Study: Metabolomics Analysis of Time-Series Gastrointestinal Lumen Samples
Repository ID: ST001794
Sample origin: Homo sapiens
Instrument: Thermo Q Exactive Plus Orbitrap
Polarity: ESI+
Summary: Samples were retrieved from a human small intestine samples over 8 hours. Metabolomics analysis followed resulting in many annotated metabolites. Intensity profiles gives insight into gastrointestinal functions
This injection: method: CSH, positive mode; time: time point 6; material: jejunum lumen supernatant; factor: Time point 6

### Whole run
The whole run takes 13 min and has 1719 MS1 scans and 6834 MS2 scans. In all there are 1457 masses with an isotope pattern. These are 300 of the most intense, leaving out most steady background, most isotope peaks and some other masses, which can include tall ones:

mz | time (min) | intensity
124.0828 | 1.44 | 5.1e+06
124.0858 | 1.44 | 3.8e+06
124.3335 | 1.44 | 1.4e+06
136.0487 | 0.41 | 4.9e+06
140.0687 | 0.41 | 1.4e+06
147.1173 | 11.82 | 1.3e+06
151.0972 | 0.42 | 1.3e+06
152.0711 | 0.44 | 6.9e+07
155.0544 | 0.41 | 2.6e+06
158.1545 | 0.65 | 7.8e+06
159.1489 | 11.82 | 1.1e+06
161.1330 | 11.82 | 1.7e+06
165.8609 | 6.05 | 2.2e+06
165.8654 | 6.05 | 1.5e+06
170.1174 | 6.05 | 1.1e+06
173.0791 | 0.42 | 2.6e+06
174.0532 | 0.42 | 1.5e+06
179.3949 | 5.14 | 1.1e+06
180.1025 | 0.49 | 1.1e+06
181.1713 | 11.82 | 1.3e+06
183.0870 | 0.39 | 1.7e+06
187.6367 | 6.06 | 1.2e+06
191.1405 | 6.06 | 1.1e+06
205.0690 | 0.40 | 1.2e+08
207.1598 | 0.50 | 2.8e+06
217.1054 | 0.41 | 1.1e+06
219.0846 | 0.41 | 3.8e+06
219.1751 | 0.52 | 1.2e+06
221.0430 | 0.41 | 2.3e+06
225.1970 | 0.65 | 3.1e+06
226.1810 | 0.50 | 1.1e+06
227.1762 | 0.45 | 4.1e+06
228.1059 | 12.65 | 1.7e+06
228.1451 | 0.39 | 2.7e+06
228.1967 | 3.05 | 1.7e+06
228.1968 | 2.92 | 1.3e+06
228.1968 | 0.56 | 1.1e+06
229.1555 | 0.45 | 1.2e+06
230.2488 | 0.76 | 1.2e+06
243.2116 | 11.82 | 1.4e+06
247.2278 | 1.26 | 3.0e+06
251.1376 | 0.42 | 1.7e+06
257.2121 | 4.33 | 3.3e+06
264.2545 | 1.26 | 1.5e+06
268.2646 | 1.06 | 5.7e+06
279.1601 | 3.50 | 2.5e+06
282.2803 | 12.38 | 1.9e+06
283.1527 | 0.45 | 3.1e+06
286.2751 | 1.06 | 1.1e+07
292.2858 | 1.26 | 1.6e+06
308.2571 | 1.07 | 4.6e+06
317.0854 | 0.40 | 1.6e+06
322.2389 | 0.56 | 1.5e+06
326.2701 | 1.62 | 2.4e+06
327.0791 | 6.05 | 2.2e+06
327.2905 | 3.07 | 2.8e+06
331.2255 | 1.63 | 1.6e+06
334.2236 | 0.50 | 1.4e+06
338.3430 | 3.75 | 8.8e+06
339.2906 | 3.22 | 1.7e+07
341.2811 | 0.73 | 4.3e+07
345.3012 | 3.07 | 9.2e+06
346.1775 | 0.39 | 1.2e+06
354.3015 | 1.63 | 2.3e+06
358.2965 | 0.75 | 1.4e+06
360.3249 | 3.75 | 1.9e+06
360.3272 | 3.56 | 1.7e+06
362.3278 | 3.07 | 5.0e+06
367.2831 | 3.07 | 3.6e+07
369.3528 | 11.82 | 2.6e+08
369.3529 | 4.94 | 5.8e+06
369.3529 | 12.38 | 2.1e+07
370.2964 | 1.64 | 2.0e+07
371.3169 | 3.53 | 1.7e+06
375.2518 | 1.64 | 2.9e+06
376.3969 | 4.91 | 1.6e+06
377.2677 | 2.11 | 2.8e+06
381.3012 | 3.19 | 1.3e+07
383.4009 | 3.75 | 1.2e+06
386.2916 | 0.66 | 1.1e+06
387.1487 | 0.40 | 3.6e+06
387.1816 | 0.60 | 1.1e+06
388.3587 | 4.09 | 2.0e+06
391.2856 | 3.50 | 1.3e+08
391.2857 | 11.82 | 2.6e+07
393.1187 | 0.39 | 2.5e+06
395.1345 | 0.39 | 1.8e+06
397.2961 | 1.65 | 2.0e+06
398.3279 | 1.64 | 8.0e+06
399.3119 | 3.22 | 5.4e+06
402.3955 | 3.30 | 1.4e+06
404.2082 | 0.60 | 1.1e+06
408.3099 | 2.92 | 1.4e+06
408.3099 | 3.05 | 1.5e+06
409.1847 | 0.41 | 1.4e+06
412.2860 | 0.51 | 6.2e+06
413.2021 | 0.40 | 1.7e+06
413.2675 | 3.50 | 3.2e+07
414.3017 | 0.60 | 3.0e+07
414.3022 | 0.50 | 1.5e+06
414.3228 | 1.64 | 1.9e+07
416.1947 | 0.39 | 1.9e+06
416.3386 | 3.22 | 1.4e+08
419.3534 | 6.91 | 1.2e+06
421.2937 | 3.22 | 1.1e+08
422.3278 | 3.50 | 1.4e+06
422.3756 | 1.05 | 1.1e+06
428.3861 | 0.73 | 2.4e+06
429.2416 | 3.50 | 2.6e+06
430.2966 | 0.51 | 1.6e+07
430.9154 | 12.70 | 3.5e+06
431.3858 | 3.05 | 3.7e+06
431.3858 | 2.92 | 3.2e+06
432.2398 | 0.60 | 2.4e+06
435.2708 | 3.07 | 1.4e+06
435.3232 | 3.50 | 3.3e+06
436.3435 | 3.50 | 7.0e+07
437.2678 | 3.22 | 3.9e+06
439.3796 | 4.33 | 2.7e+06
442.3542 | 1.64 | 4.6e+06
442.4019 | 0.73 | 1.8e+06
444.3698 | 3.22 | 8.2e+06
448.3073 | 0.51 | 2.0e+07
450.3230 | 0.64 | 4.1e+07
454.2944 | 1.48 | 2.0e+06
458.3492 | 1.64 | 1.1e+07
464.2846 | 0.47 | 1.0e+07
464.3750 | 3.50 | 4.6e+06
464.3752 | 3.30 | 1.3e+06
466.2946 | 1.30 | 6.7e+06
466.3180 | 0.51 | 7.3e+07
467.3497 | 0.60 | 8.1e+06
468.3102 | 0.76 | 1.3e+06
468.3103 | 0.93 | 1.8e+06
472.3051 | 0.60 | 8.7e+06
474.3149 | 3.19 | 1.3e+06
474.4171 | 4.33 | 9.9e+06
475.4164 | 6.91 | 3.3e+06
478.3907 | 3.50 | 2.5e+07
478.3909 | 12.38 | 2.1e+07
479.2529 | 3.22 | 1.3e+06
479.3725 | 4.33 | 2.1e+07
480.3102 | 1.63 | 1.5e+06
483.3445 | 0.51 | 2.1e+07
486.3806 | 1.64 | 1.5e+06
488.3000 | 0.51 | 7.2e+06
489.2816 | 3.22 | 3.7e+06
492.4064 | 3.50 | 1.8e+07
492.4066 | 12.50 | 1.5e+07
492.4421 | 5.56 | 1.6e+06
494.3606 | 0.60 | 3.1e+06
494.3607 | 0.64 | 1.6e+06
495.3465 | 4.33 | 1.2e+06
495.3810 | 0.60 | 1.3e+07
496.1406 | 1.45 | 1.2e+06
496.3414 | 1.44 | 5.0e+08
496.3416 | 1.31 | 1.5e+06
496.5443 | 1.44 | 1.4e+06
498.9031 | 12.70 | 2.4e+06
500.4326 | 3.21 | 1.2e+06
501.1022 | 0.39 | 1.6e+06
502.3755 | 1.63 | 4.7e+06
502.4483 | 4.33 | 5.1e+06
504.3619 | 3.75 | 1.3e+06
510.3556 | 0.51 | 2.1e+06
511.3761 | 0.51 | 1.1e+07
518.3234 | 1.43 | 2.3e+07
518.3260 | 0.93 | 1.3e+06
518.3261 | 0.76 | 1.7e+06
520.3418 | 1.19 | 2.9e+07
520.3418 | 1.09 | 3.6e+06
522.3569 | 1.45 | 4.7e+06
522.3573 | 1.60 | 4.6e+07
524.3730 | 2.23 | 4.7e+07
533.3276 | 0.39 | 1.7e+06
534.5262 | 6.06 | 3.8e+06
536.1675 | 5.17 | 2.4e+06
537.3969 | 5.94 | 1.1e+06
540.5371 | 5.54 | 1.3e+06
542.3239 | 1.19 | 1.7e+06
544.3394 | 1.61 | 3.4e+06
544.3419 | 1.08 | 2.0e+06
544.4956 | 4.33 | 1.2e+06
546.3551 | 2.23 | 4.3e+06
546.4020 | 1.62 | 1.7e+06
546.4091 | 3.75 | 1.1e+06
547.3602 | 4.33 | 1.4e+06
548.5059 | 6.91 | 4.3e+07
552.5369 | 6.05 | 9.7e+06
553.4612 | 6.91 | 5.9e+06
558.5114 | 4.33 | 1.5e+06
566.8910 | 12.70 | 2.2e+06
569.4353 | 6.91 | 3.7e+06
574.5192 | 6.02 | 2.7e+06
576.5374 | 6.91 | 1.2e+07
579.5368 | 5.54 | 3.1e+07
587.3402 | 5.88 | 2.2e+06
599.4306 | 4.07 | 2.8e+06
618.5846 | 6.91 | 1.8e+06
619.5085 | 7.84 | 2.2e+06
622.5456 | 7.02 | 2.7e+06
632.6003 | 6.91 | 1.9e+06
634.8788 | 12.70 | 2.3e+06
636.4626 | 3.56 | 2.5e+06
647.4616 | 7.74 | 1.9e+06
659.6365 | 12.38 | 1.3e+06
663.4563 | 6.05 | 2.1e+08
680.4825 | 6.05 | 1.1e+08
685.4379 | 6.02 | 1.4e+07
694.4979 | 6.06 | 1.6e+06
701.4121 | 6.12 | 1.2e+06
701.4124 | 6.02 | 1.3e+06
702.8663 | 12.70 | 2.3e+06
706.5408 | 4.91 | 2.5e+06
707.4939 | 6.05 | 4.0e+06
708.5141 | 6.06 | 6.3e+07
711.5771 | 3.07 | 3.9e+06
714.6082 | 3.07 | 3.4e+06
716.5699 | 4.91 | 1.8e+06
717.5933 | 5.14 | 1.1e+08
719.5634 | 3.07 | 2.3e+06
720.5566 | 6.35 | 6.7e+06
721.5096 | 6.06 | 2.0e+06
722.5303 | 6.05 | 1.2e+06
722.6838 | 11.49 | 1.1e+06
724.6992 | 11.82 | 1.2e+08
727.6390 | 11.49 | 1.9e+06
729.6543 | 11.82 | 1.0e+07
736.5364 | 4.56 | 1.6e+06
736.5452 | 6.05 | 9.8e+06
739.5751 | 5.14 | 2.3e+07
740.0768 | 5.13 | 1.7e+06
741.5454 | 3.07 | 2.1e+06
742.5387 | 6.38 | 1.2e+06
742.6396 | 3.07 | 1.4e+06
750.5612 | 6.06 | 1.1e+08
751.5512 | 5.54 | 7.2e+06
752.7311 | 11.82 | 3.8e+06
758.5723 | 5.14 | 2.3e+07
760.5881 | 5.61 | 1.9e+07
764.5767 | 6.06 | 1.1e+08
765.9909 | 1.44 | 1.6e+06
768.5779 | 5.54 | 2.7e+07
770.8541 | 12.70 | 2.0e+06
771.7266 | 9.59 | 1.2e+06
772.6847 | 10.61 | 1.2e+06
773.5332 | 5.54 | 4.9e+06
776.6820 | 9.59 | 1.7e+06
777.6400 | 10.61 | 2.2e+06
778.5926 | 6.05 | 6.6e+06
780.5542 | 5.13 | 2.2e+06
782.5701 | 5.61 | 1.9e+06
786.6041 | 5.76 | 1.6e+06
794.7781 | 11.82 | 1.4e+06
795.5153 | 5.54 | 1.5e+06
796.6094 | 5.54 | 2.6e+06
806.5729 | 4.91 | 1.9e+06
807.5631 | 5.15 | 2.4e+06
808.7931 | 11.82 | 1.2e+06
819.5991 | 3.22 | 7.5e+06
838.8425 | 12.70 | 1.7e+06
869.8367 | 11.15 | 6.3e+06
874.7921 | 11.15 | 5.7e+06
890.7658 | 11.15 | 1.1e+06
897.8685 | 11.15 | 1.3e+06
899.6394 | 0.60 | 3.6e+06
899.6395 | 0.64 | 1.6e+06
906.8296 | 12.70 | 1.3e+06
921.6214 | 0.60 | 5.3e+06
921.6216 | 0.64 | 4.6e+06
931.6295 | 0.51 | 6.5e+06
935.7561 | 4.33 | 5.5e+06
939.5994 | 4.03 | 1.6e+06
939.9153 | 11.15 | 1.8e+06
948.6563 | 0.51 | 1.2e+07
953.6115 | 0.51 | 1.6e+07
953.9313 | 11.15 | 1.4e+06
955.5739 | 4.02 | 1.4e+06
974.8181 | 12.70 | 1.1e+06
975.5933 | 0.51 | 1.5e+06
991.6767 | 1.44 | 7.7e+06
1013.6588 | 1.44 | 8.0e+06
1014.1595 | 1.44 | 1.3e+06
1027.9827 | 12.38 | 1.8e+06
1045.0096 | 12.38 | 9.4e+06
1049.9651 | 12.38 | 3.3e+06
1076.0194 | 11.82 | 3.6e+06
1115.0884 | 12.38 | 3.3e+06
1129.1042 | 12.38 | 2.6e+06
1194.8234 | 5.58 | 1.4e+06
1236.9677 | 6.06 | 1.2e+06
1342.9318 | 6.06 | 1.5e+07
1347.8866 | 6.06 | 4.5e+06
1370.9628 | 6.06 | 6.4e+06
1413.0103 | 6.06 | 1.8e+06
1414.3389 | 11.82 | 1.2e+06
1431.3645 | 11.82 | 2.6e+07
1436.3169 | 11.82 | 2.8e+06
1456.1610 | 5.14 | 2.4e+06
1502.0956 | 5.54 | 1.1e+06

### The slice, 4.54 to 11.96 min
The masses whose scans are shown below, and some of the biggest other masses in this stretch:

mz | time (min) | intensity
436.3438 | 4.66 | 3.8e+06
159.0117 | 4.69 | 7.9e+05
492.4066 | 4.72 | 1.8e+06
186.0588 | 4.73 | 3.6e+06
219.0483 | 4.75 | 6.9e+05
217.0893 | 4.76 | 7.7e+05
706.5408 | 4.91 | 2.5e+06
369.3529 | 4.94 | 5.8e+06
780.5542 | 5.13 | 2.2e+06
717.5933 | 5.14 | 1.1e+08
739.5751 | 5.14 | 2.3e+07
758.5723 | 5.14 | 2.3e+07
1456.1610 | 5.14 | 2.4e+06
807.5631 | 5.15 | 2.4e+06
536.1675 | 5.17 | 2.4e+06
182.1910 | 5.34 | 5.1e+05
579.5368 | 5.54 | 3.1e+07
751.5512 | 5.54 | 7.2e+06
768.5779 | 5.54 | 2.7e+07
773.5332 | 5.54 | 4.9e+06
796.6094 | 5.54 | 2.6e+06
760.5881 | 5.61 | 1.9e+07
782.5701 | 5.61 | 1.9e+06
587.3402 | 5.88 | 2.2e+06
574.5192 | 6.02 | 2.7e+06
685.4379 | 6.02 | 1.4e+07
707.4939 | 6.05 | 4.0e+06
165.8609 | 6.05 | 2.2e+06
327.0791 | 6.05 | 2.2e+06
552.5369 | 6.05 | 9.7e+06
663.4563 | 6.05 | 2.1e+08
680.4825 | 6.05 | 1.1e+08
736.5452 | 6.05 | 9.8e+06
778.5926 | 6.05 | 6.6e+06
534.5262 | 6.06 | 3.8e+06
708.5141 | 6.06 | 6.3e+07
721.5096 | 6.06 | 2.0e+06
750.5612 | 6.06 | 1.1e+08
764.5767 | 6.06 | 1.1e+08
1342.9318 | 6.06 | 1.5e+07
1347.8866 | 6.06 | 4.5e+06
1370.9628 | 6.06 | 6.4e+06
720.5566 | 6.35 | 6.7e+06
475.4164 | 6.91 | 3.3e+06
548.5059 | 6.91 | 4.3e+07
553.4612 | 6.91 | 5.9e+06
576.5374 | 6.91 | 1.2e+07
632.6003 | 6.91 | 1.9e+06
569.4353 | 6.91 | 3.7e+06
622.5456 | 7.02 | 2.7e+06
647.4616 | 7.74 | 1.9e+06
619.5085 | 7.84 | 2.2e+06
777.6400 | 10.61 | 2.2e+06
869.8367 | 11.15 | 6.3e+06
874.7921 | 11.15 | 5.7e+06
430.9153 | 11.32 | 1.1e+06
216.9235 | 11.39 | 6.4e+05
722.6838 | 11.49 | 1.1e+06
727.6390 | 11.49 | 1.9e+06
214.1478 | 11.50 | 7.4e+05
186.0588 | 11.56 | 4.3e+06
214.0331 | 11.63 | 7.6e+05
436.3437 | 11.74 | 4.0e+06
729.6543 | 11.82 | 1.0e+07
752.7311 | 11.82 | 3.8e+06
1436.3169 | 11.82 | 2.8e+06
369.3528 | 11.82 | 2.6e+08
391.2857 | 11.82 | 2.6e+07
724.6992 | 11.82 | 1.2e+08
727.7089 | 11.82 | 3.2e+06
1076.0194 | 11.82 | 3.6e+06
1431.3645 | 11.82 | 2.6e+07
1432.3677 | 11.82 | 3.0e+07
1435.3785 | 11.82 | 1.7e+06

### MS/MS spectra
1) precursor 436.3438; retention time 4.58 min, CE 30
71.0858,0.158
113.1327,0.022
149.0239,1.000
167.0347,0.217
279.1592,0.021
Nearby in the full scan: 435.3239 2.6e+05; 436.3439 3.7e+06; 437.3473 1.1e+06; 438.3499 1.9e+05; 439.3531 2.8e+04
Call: Ion C26H46NO4+, likely [M+NH4]+ of C26H42O4; structure open. Estimated probability 0.93. Class: Benzene and substituted derivatives.
Ranked candidates for C26H42O4 [M+NH4]+:
Dinonyl phthalate, CCCCCCCCCOC(=O)c1ccccc1C(=O)OCCCCCCCCC: 0.11
Octyl decyl phthalate, CCCCCCCCCCOC(=O)c1ccccc1C(=O)OCCCCCCCC: 0.05
1-O-heptyl 2-O-undecyl benzene-1,2-dicarboxylate, CCCCCCCCCCCOC(=O)c1ccccc1C(=O)OCCCCCCC: 0.04
bis(2-ethylheptyl) benzene-1,2-dicarboxylate, CCCCCC(CC)COC(=O)c1ccccc1C(=O)OCC(CC)CCCCC: 0.03
none of these: 0.77
Fragment ions:
m/z 167.0347 C8H7O4+
m/z 149.0239 C8H5O3+
m/z 71.0858 C5H11+

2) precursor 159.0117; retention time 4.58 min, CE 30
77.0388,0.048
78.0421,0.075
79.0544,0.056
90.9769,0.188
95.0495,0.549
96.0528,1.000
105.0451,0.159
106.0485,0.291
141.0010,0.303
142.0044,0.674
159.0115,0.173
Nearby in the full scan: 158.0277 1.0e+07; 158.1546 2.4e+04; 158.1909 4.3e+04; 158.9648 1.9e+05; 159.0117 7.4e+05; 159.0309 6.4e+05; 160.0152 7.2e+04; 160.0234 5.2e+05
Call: Composition C6H7O3S+; not identified further. Much of the strong signal is not assigned to this ion. The spectrum may be mixed.

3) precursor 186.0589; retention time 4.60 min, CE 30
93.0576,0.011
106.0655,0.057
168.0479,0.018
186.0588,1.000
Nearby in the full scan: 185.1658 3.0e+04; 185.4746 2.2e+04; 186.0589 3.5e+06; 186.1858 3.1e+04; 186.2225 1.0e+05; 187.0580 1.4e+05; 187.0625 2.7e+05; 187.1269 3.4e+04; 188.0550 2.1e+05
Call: Best ion formula, uncertain: C8H12NO2S+. This spectrum alone may not be enough to confirm it. Estimated probability 0.84.
Fragment ions:
m/z 186.0588 C8H12NO2S+ precursor
m/z 168.0479 C8H10NOS+ (H2O lost)
m/z 106.0655 C7H8N+ (CH4O2S lost)
m/z 93.0576 C6H7N+•

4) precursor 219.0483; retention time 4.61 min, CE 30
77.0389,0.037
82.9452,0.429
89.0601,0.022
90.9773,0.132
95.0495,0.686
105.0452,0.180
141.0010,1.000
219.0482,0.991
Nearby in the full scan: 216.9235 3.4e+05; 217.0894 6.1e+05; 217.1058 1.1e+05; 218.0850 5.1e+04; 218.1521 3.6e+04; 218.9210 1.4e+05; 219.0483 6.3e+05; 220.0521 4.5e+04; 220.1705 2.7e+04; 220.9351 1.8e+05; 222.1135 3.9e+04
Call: [M+H]+ of C12H10O2S, probably Diphenylsulfone, O=S(=O)(c1ccccc1)c1ccccc1. Estimated probability 0.87. Class: Benzene and substituted derivatives.
Ranked candidates for C12H10O2S [M+H]+:
Diphenylsulfone, O=S(=O)(c1ccccc1)c1ccccc1: 0.87
none of these: 0.13
Fragment ions:
m/z 219.0482 C12H11O2S+ precursor
m/z 141.0010 C6H5O2S+ from *S(=O)(=O)c1ccccc1
m/z 95.0495 C6H7O+

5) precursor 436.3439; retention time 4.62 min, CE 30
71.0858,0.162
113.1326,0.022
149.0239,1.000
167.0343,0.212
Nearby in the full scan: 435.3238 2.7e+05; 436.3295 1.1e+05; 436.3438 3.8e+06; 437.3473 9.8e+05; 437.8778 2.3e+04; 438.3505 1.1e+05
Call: Ion C26H46NO4+, likely [M+NH4]+ of C26H42O4; structure open. Estimated probability 0.93. Class: Benzene and substituted derivatives.
Ranked candidates for C26H42O4 [M+NH4]+:
Dinonyl phthalate, CCCCCCCCCOC(=O)c1ccccc1C(=O)OCCCCCCCCC: 0.11
Octyl decyl phthalate, CCCCCCCCCCOC(=O)c1ccccc1C(=O)OCCCCCCCC: 0.05
1-O-heptyl 2-O-undecyl benzene-1,2-dicarboxylate, CCCCCCCCCCCOC(=O)c1ccccc1C(=O)OCCCCCCC: 0.04
bis(2-ethylheptyl) benzene-1,2-dicarboxylate, CCCCCC(CC)COC(=O)c1ccccc1C(=O)OCC(CC)CCCCC: 0.03
none of these: 0.77
Fragment ions:
m/z 167.0343 C8H7O4+
m/z 149.0239 C8H5O3+
m/z 71.0858 C5H11+

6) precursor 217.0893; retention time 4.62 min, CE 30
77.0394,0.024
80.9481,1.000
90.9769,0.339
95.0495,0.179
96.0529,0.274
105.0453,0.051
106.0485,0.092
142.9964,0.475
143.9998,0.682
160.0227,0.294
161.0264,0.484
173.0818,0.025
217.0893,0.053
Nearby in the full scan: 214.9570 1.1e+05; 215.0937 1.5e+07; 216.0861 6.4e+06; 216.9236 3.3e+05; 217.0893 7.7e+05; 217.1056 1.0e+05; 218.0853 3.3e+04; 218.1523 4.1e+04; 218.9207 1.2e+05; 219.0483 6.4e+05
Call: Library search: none. No formula scored well. Losses from the precursor: C4H8 to 161.0264. Low-mass fragments fit 95.0495 C6H7O+.

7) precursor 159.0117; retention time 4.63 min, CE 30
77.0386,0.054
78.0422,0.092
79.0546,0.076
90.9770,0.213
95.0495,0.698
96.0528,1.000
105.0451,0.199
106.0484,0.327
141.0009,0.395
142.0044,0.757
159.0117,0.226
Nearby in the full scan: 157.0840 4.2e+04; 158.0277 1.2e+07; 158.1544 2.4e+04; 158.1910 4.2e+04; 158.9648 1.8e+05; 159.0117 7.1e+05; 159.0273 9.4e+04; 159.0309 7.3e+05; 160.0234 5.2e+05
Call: Composition C6H7O3S+; not identified further. Much of the strong signal is not assigned to this ion. The spectrum may be mixed.

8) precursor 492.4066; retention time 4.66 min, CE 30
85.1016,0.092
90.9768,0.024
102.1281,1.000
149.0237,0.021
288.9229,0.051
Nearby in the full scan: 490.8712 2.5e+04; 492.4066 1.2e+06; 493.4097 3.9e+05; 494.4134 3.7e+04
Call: Best ion formula, uncertain: C30H54NO4+. Estimated probability 0.81.
Fragment ions:
m/z 85.1016 C6H13+

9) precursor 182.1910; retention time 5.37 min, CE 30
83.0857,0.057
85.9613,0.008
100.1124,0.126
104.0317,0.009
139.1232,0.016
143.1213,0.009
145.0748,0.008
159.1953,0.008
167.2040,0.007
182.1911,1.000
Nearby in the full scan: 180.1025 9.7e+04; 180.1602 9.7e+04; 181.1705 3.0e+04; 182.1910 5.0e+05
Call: Composition C12H24N+; not identified further. This scan alone may not settle the call. Estimated probability 0.98.
Fragment ions:
m/z 182.1911 C12H24N+ precursor
m/z 100.1124 C6H14N+ (C6H10 lost)
m/z 83.0857 C6H11+ (C6H13N lost)

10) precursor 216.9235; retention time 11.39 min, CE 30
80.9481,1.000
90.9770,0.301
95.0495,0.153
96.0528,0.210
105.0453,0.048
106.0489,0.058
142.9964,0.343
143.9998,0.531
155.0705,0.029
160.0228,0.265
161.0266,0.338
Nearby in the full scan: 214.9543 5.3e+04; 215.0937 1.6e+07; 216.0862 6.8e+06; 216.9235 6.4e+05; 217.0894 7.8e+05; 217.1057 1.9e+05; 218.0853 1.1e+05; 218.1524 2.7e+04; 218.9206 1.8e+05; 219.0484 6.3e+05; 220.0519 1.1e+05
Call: Reads as salt cluster ion (C2O2ClF3Na3+). Estimated probability 0.97. The spectrum may be mixed.

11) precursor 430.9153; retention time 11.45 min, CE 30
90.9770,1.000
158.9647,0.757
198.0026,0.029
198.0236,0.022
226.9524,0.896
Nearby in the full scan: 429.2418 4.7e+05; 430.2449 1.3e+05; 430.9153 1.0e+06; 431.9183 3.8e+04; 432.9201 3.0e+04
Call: Reads as salt cluster ion. Estimated probability 0.84.

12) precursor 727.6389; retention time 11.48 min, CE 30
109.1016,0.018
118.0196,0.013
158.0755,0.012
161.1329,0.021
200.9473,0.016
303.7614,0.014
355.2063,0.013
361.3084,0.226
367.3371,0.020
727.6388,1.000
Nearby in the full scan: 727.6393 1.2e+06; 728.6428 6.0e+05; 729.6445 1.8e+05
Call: Tentatively the lipid CE 22:2 (C49H84O2, [M+Na]+). Another ion of the same compound would help confirm this. Estimated probability 0.89.
Fragment ions:
m/z 727.6388 C49H84NaO2+ precursor
m/z 367.3371 C27H43+
m/z 361.3084 C22H42NaO2+
m/z 161.1329 C12H17+
m/z 109.1016 C8H13+

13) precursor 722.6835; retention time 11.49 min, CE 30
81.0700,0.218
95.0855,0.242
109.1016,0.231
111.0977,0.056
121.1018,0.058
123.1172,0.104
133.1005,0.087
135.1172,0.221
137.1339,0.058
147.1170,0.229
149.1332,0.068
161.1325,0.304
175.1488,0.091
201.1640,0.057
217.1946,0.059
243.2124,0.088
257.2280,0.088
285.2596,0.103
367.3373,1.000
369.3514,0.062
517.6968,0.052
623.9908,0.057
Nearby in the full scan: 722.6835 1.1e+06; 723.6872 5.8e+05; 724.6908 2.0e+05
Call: Comes out with scan 12, and the two masses fit one molecule, C49H84O2, as [M+Na]+ there and [M+NH4]+ here. Tentatively the lipid CE 22:2 (C49H84O2, [M+NH4]+). Estimated probability 0.93.
Fragment ions:
m/z 367.3373 C27H43+
m/z 285.2596 C21H33+
m/z 257.2280 C19H29+
m/z 243.2124 C18H27+
m/z 201.1640 C15H21+
m/z 175.1488 C13H19+
m/z 161.1325 C12H17+
m/z 149.1332 C11H17+
m/z 147.1170 C11H15+
m/z 137.1339 C10H17+
m/z 135.1172 C10H15+
m/z 123.1172 C9H15+
m/z 121.1018 C9H13+
m/z 109.1016 C8H13+
m/z 95.0855 C7H11+
m/z 81.0700 C6H9+

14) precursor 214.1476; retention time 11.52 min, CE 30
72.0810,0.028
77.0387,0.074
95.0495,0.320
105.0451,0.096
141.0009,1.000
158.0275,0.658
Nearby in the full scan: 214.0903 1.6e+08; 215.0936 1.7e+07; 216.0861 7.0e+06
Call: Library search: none. No formula scored well. The spectrum may be mixed.

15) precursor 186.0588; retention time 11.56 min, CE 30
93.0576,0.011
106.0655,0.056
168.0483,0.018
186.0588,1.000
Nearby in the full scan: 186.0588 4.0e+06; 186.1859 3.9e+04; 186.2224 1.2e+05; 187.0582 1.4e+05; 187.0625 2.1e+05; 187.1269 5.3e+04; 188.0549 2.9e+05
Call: Best ion formula, uncertain: C8H12NO2S+. This spectrum alone may not be enough to confirm it. Estimated probability 0.78.
Fragment ions:
m/z 186.0588 C8H12NO2S+ precursor
m/z 168.0483 C8H10NOS+ (H2O lost)
m/z 106.0655 C7H8N+ (CH4O2S lost)
m/z 93.0576 C6H7N+•

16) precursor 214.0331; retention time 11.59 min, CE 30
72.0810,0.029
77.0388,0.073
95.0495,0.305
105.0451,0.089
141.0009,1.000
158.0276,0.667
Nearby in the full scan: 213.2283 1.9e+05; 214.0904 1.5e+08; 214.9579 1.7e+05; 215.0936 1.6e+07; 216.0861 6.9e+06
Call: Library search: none. No formula scored well. The spectrum may be mixed.

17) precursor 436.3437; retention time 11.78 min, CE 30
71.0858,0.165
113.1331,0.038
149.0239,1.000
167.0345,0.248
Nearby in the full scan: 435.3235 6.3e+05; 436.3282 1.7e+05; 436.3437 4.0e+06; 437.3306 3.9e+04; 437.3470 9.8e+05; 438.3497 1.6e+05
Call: Ion C26H46NO4+, likely [M+NH4]+ of C26H42O4; structure open. Estimated probability 0.93. Class: Benzene and substituted derivatives.
Ranked candidates for C26H42O4 [M+NH4]+:
Dinonyl phthalate, CCCCCCCCCOC(=O)c1ccccc1C(=O)OCCCCCCCCC: 0.11
Octyl decyl phthalate, CCCCCCCCCCOC(=O)c1ccccc1C(=O)OCCCCCCCC: 0.05
1-O-heptyl 2-O-undecyl benzene-1,2-dicarboxylate, CCCCCCCCCCCOC(=O)c1ccccc1C(=O)OCCCCCCC: 0.04
bis(2-ethylheptyl) benzene-1,2-dicarboxylate, CCCCCC(CC)COC(=O)c1ccccc1C(=O)OCC(CC)CCCCC: 0.03
none of these: 0.77
Fragment ions:
m/z 167.0345 C8H7O4+
m/z 149.0239 C8H5O3+
m/z 71.0858 C5H11+

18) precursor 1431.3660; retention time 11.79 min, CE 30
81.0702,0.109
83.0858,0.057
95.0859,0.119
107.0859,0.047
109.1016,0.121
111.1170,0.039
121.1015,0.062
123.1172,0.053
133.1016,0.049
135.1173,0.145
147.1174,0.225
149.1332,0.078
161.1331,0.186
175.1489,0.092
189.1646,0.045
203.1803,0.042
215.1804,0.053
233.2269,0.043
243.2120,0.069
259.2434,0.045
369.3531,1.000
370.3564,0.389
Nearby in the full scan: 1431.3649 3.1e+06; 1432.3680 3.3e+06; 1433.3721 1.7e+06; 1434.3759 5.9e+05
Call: Tentatively the lipid CE 22:1 (C49H86O2, [2M+NH4]+). Another ion of the same compound would help confirm this. Estimated probability 0.66.
Fragment ions:
m/z 369.3531 C27H45+
m/z 259.2434 C19H31+
m/z 243.2120 C18H27+
m/z 233.2269 C17H29+
m/z 215.1804 C16H23+
m/z 203.1803 C15H23+
m/z 189.1646 C14H21+
m/z 175.1489 C13H19+
m/z 161.1331 C12H17+
m/z 149.1332 C11H17+
m/z 147.1174 C11H15+
m/z 135.1173 C10H15+
m/z 133.1016 C10H13+
m/z 123.1172 C9H15+
m/z 121.1015 C9H13+
m/z 109.1016 C8H13+
m/z 107.0859 C8H11+
m/z 95.0859 C7H11+
m/z 83.0858 C6H11+
m/z 81.0702 C6H9+

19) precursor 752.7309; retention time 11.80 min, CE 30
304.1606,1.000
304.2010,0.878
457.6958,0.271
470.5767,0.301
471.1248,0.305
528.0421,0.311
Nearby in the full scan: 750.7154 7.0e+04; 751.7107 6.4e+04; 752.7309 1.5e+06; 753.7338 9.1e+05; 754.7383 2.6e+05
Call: Best ion formula, uncertain: C51H94NO2+. This scan alone may not settle the call. Much of the strong signal is not assigned to this ion.

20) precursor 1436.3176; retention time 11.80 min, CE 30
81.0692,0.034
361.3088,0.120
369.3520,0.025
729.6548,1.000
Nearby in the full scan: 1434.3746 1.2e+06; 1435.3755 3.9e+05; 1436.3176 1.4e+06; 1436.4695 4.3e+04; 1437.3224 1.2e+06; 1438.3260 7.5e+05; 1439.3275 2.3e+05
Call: Comes out with scan 18, and the two masses fit one molecule, C49H86O2, as [2M+NH4]+ there and [2M+Na]+ here. The ion is then C98H172NaO4+.

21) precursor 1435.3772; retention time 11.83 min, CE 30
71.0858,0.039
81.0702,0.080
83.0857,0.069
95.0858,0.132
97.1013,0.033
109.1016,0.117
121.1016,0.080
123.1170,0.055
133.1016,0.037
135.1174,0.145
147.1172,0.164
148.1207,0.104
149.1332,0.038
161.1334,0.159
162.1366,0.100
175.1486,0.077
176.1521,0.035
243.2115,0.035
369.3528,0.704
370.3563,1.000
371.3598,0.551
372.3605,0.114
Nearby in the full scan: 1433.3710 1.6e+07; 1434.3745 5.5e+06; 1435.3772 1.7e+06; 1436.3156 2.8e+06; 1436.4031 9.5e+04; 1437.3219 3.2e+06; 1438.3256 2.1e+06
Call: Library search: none. No formula scored well. Low-mass fragments fit 161.1334 C12H17+, 147.1172 C11H15+, 135.1174 C10H15+, 123.1170 C9H15+, 121.1016 C9H13+, 109.1016 C8H13+, 95.0858 C7H11+, 83.0857 C6H11+, 81.0702 C6H9+.

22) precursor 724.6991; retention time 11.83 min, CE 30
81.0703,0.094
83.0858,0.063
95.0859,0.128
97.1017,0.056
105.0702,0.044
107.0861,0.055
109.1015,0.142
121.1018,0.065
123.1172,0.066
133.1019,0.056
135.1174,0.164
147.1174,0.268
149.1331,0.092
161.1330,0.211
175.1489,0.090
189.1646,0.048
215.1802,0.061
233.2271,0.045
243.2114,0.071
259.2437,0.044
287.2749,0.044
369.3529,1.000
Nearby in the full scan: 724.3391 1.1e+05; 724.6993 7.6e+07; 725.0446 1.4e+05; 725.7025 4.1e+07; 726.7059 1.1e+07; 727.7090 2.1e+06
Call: Appears at about the same time as scan 18, and the two masses fit one molecule, C49H86O2, as [2M+NH4]+ there and [M+NH4]+ here. cholesteryl ester; CE 22:1; C49H86O2; [M+NH4]+.
Fragment ions:
m/z 369.3529 C27H45+
m/z 287.2749 C21H35+
m/z 259.2437 C19H31+
m/z 243.2114 C18H27+
m/z 233.2271 C17H29+
m/z 215.1802 C16H23+
m/z 189.1646 C14H21+
m/z 175.1489 C13H19+
m/z 161.1330 C12H17+
m/z 149.1331 C11H17+
m/z 147.1174 C11H15+
m/z 135.1174 C10H15+
m/z 133.1019 C10H13+
m/z 123.1172 C9H15+
m/z 121.1018 C9H13+
m/z 109.1015 C8H13+
m/z 107.0861 C8H11+
m/z 105.0702 C8H9+
m/z 97.1017 C7H13+
m/z 95.0859 C7H11+
m/z 83.0858 C6H11+
m/z 81.0703 C6H9+

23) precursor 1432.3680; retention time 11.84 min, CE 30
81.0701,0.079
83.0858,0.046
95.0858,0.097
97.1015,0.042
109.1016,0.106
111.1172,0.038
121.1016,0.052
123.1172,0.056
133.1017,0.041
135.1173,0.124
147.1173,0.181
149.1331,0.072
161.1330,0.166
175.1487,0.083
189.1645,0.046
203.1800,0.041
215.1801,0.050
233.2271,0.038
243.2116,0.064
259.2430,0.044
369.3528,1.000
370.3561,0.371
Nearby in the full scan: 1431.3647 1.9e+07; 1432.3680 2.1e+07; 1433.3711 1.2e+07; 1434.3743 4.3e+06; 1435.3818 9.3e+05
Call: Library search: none. No formula scored well. Low-mass fragments fit 161.1330 C12H17+, 149.1331 C11H17+, 147.1173 C11H15+, 135.1173 C10H15+, 123.1172 C9H15+, 121.1016 C9H13+, 109.1016 C8H13+, 95.0858 C7H11+, 81.0701 C6H9+.

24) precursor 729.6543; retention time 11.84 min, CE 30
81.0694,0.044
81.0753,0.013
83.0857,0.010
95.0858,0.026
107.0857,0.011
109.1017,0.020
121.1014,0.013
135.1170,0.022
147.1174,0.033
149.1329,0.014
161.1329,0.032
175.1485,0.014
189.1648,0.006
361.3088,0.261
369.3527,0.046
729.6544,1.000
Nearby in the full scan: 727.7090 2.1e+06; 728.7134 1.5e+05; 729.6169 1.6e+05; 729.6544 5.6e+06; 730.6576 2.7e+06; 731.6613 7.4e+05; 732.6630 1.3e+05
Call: Appears at about the same time as scan 22, and the two masses fit one molecule, C49H86O2, as [M+NH4]+ there and [M+Na]+ here. Tentatively the lipid CE 22:1 (C49H86O2, [M+Na]+). Estimated probability 0.69.
Fragment ions:
m/z 729.6544 C49H86NaO2+ precursor
m/z 369.3527 C27H45+
m/z 361.3088 C22H42NaO2+
m/z 175.1485 C13H19+
m/z 161.1329 C12H17+
m/z 149.1329 C11H17+
m/z 147.1174 C11H15+
m/z 135.1170 C10H15+
m/z 121.1014 C9H13+
m/z 109.1017 C8H13+
m/z 107.0857 C8H11+
m/z 95.0858 C7H11+
m/z 81.0694 C6H9+

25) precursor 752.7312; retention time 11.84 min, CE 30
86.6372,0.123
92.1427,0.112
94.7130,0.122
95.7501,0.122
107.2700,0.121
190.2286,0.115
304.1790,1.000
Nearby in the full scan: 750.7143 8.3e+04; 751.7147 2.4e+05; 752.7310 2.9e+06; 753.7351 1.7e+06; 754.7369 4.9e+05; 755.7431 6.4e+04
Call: Best ion formula, uncertain: C51H94NO2+. This scan alone may not settle the call. Much of the strong signal is not assigned to this ion.

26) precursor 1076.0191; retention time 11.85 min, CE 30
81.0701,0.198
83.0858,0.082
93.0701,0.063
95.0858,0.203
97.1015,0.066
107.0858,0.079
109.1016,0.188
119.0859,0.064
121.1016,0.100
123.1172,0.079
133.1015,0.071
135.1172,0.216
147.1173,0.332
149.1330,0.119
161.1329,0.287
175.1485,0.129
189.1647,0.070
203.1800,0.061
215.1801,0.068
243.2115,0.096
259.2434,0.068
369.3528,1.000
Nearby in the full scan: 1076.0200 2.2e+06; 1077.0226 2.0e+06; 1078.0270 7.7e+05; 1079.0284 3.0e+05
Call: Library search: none. No formula scored well. Low-mass fragments fit 161.1329 C12H17+, 149.1330 C11H17+, 147.1173 C11H15+, 135.1172 C10H15+, 133.1015 C10H13+, 123.1172 C9H15+, 121.1016 C9H13+, 119.0859 C9H11+, 109.1016 C8H13+, 107.0858 C8H11+, 97.1015 C7H13+, 95.0858 C7H11+, 93.0701 C7H9+, 83.0858 C6H11+, 81.0701 C6H9+.

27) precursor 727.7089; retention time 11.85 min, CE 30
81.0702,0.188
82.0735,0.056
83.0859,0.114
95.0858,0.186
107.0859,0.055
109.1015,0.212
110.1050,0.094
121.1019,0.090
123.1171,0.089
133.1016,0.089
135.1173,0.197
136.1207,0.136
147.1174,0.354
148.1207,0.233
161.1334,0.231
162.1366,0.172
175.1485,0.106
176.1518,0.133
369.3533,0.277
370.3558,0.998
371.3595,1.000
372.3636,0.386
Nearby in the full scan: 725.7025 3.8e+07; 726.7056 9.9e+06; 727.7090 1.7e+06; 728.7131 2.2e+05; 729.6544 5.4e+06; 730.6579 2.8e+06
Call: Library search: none. No formula scored well. Low-mass fragments fit 161.1334 C12H17+, 147.1174 C11H15+, 135.1173 C10H15+, 133.1016 C10H13+, 123.1171 C9H15+, 121.1019 C9H13+, 109.1015 C8H13+, 107.0859 C8H11+, 95.0858 C7H11+, 83.0859 C6H11+, 81.0702 C6H9+.

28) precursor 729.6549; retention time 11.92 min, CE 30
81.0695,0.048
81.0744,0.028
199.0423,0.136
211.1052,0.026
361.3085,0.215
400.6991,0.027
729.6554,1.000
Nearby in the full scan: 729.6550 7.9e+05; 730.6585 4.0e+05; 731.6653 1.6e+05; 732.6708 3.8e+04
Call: Comes out with scan 22, and the two masses fit one molecule, C49H86O2, as [M+NH4]+ there and [M+Na]+ here. Tentatively the lipid CE 22:1 (C49H86O2, [M+Na]+). This scan alone may not settle the call. Estimated probability 0.67.
Fragment ions:
m/z 729.6554 C49H86NaO2+ precursor
m/z 361.3085 C22H42NaO2+
m/z 81.0695 C6H9+

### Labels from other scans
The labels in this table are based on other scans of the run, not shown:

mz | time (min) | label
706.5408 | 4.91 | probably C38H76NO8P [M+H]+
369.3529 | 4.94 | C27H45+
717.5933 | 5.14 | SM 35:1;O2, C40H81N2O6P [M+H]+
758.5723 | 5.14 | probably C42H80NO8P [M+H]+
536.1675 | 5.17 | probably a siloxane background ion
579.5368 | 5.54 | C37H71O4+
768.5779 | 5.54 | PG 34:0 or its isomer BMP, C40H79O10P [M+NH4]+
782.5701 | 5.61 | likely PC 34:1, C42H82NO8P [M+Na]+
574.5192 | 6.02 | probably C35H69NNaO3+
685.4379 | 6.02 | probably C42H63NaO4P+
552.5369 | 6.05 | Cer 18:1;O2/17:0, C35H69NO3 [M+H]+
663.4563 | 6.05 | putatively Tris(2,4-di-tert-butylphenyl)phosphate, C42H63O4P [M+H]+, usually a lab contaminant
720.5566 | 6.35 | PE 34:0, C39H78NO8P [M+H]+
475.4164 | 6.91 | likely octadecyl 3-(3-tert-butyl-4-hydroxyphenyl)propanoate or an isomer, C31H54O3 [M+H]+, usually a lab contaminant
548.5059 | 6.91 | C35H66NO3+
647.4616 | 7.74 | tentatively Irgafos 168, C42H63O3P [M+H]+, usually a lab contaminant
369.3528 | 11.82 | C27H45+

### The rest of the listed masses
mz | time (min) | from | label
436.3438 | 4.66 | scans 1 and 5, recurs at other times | probably C26H42O4 [M+NH4]+ (perhaps background, or a peak's tail)
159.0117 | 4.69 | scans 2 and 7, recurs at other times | probably C6H7O3S+ (the spectrum may be mixed) (perhaps background, or a peak's tail)
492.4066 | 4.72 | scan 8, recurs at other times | tentatively C30H54NO4+ (perhaps background, or a peak's tail)
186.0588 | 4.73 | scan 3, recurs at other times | tentatively C8H12NO2S+ (perhaps background, or a peak's tail)
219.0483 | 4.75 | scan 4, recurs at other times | likely Diphenylsulfone, C12H10O2S [M+H]+, usually a lab contaminant (perhaps background, or a peak's tail)
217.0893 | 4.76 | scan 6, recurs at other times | unlabelled (perhaps background, or a peak's tail)
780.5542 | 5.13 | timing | probably [M+Na]+ of the molecule that gives 758.5723 (C42H80NO8P)
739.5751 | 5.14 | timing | probably [M+Na]+ of the molecule that gives 717.5933 (SM 35:1;O2)
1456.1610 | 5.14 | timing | probably [2M+Na]+ of the molecule that gives 717.5933 (SM 35:1;O2)
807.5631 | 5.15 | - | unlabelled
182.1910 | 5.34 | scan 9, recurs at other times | probably C12H24N+ (perhaps background, or a peak's tail)
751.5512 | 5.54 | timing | probably [M+H]+ of the molecule that gives 768.5779 (PG 34:0 or its isomer BMP)
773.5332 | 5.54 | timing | probably [M+Na]+ of the molecule that gives 768.5779 (PG 34:0 or its isomer BMP)
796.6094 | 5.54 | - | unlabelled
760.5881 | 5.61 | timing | probably [M+H]+ of the molecule that gives 782.5701 (likely PC 34:1)
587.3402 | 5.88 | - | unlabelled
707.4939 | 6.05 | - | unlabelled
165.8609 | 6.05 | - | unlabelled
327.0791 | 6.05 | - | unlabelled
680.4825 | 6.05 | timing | probably [M+NH4]+ of the molecule that gives 663.4563 (putatively Tris(2,4-di-tert-butylphenyl)phosphate), usually a lab contaminant
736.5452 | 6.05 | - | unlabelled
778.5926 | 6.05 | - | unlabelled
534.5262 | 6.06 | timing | probably [M+H-H2O]+ of the molecule that gives 552.5369 (Cer 18:1;O2/17:0)
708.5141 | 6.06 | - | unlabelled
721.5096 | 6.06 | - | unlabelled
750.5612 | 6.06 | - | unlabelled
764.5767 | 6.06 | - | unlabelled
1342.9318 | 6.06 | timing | probably [2M+NH4]+ of the molecule that gives 663.4563 (putatively Tris(2,4-di-tert-butylphenyl)phosphate), usually a lab contaminant
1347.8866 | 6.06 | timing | probably [2M+Na]+ of the molecule that gives 663.4563 (putatively Tris(2,4-di-tert-butylphenyl)phosphate), usually a lab contaminant
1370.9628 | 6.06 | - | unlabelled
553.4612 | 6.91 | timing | probably [M+Na]+ of the molecule that gives 548.5059 (C35H62O3)
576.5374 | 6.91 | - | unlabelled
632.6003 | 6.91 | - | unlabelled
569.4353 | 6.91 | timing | probably [M+K]+ of the molecule that gives 548.5059 (C35H62O3)
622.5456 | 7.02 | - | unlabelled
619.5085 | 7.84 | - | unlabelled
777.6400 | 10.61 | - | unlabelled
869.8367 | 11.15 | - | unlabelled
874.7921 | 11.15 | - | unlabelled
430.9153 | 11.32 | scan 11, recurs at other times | probably a salt cluster ion (perhaps background, or a peak's tail)
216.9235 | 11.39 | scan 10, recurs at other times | probably a salt cluster ion (perhaps background, or a peak's tail)
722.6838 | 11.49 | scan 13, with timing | probably [M+NH4]+ of the molecule that gives 727.6390 (tentatively CE 22:2)
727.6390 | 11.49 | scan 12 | tentatively CE 22:2, C49H84O2 [M+Na]+
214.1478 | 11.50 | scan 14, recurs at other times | unlabelled (perhaps background, or a peak's tail)
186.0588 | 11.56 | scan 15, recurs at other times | tentatively C8H12NO2S+ (perhaps background, or a peak's tail)
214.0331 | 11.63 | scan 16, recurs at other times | unlabelled (perhaps background, or a peak's tail)
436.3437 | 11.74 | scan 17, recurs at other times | probably C26H42O4 [M+NH4]+ (perhaps background, or a peak's tail)
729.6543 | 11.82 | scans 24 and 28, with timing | probably [M+Na]+ of the molecule that gives 724.6992 (CE 22:1)
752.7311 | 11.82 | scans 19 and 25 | tentatively C51H94NO2+ (the spectrum may be mixed)
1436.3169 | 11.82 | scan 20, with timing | probably [2M+Na]+ of the molecule that gives 724.6992 (CE 22:1)
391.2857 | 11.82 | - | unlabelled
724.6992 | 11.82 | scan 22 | CE 22:1, C49H86O2 [M+NH4]+
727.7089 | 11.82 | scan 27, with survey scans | probably an isotope peak of 724.6992
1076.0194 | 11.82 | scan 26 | unlabelled
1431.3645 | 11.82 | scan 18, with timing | probably [2M+NH4]+ of the molecule that gives 724.6992 (CE 22:1)
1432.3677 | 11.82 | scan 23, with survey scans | probably an isotope peak of 1431.3645
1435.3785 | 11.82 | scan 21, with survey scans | probably an isotope peak of 1431.3645

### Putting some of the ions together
- At 5.14 min, 3 masses probably come from one molecule, SM 35:1;O2 (C40H81N2O6P): 717.5933 [M+H]+, 739.5751 [M+Na]+ and 1456.1610 [2M+Na]+.
- At 5.14 min, 2 masses probably come from one molecule, C42H80NO8P: 758.5723 [M+H]+ and 780.5542 [M+Na]+.
- At 5.54 min, 3 masses probably come from one molecule, PG 34:0 or its isomer BMP (C40H79O10P): 768.5779 [M+NH4]+, 751.5512 [M+H]+ and 773.5332 [M+Na]+.
- At 5.61 min, 2 masses probably come from one molecule, likely PC 34:1 (C42H82NO8P): 782.5701 [M+Na]+ and 760.5881 [M+H]+.
- At 6.05 min, 4 masses probably come from one molecule, putatively Tris(2,4-di-tert-butylphenyl)phosphate (C42H63O4P), usually a lab contaminant: 663.4563 [M+H]+, 680.4825 [M+NH4]+, 1347.8866 [2M+Na]+ and 1342.9318 [2M+NH4]+.
- At 6.05 min, 2 masses probably come from one molecule, Cer 18:1;O2/17:0 (C35H69NO3): 552.5369 [M+H]+ and 534.5262 [M+H-H2O]+.
- At 6.91 min, 3 masses probably come from one molecule, C35H62O3: 548.5059 [M+NH4]+, 553.4612 [M+Na]+ and 569.4353 [M+K]+.
- At 11.49 min, 2 masses probably come from one molecule, tentatively CE 22:2 (C49H84O2): 727.6390 [M+Na]+ and 722.6838 [M+NH4]+.
- At 11.82 min, 4 masses probably come from one molecule, CE 22:1 (C49H86O2): 724.6992 [M+NH4]+, 729.6543 [M+Na]+, 1436.3169 [2M+Na]+ and 1431.3645 [2M+NH4]+.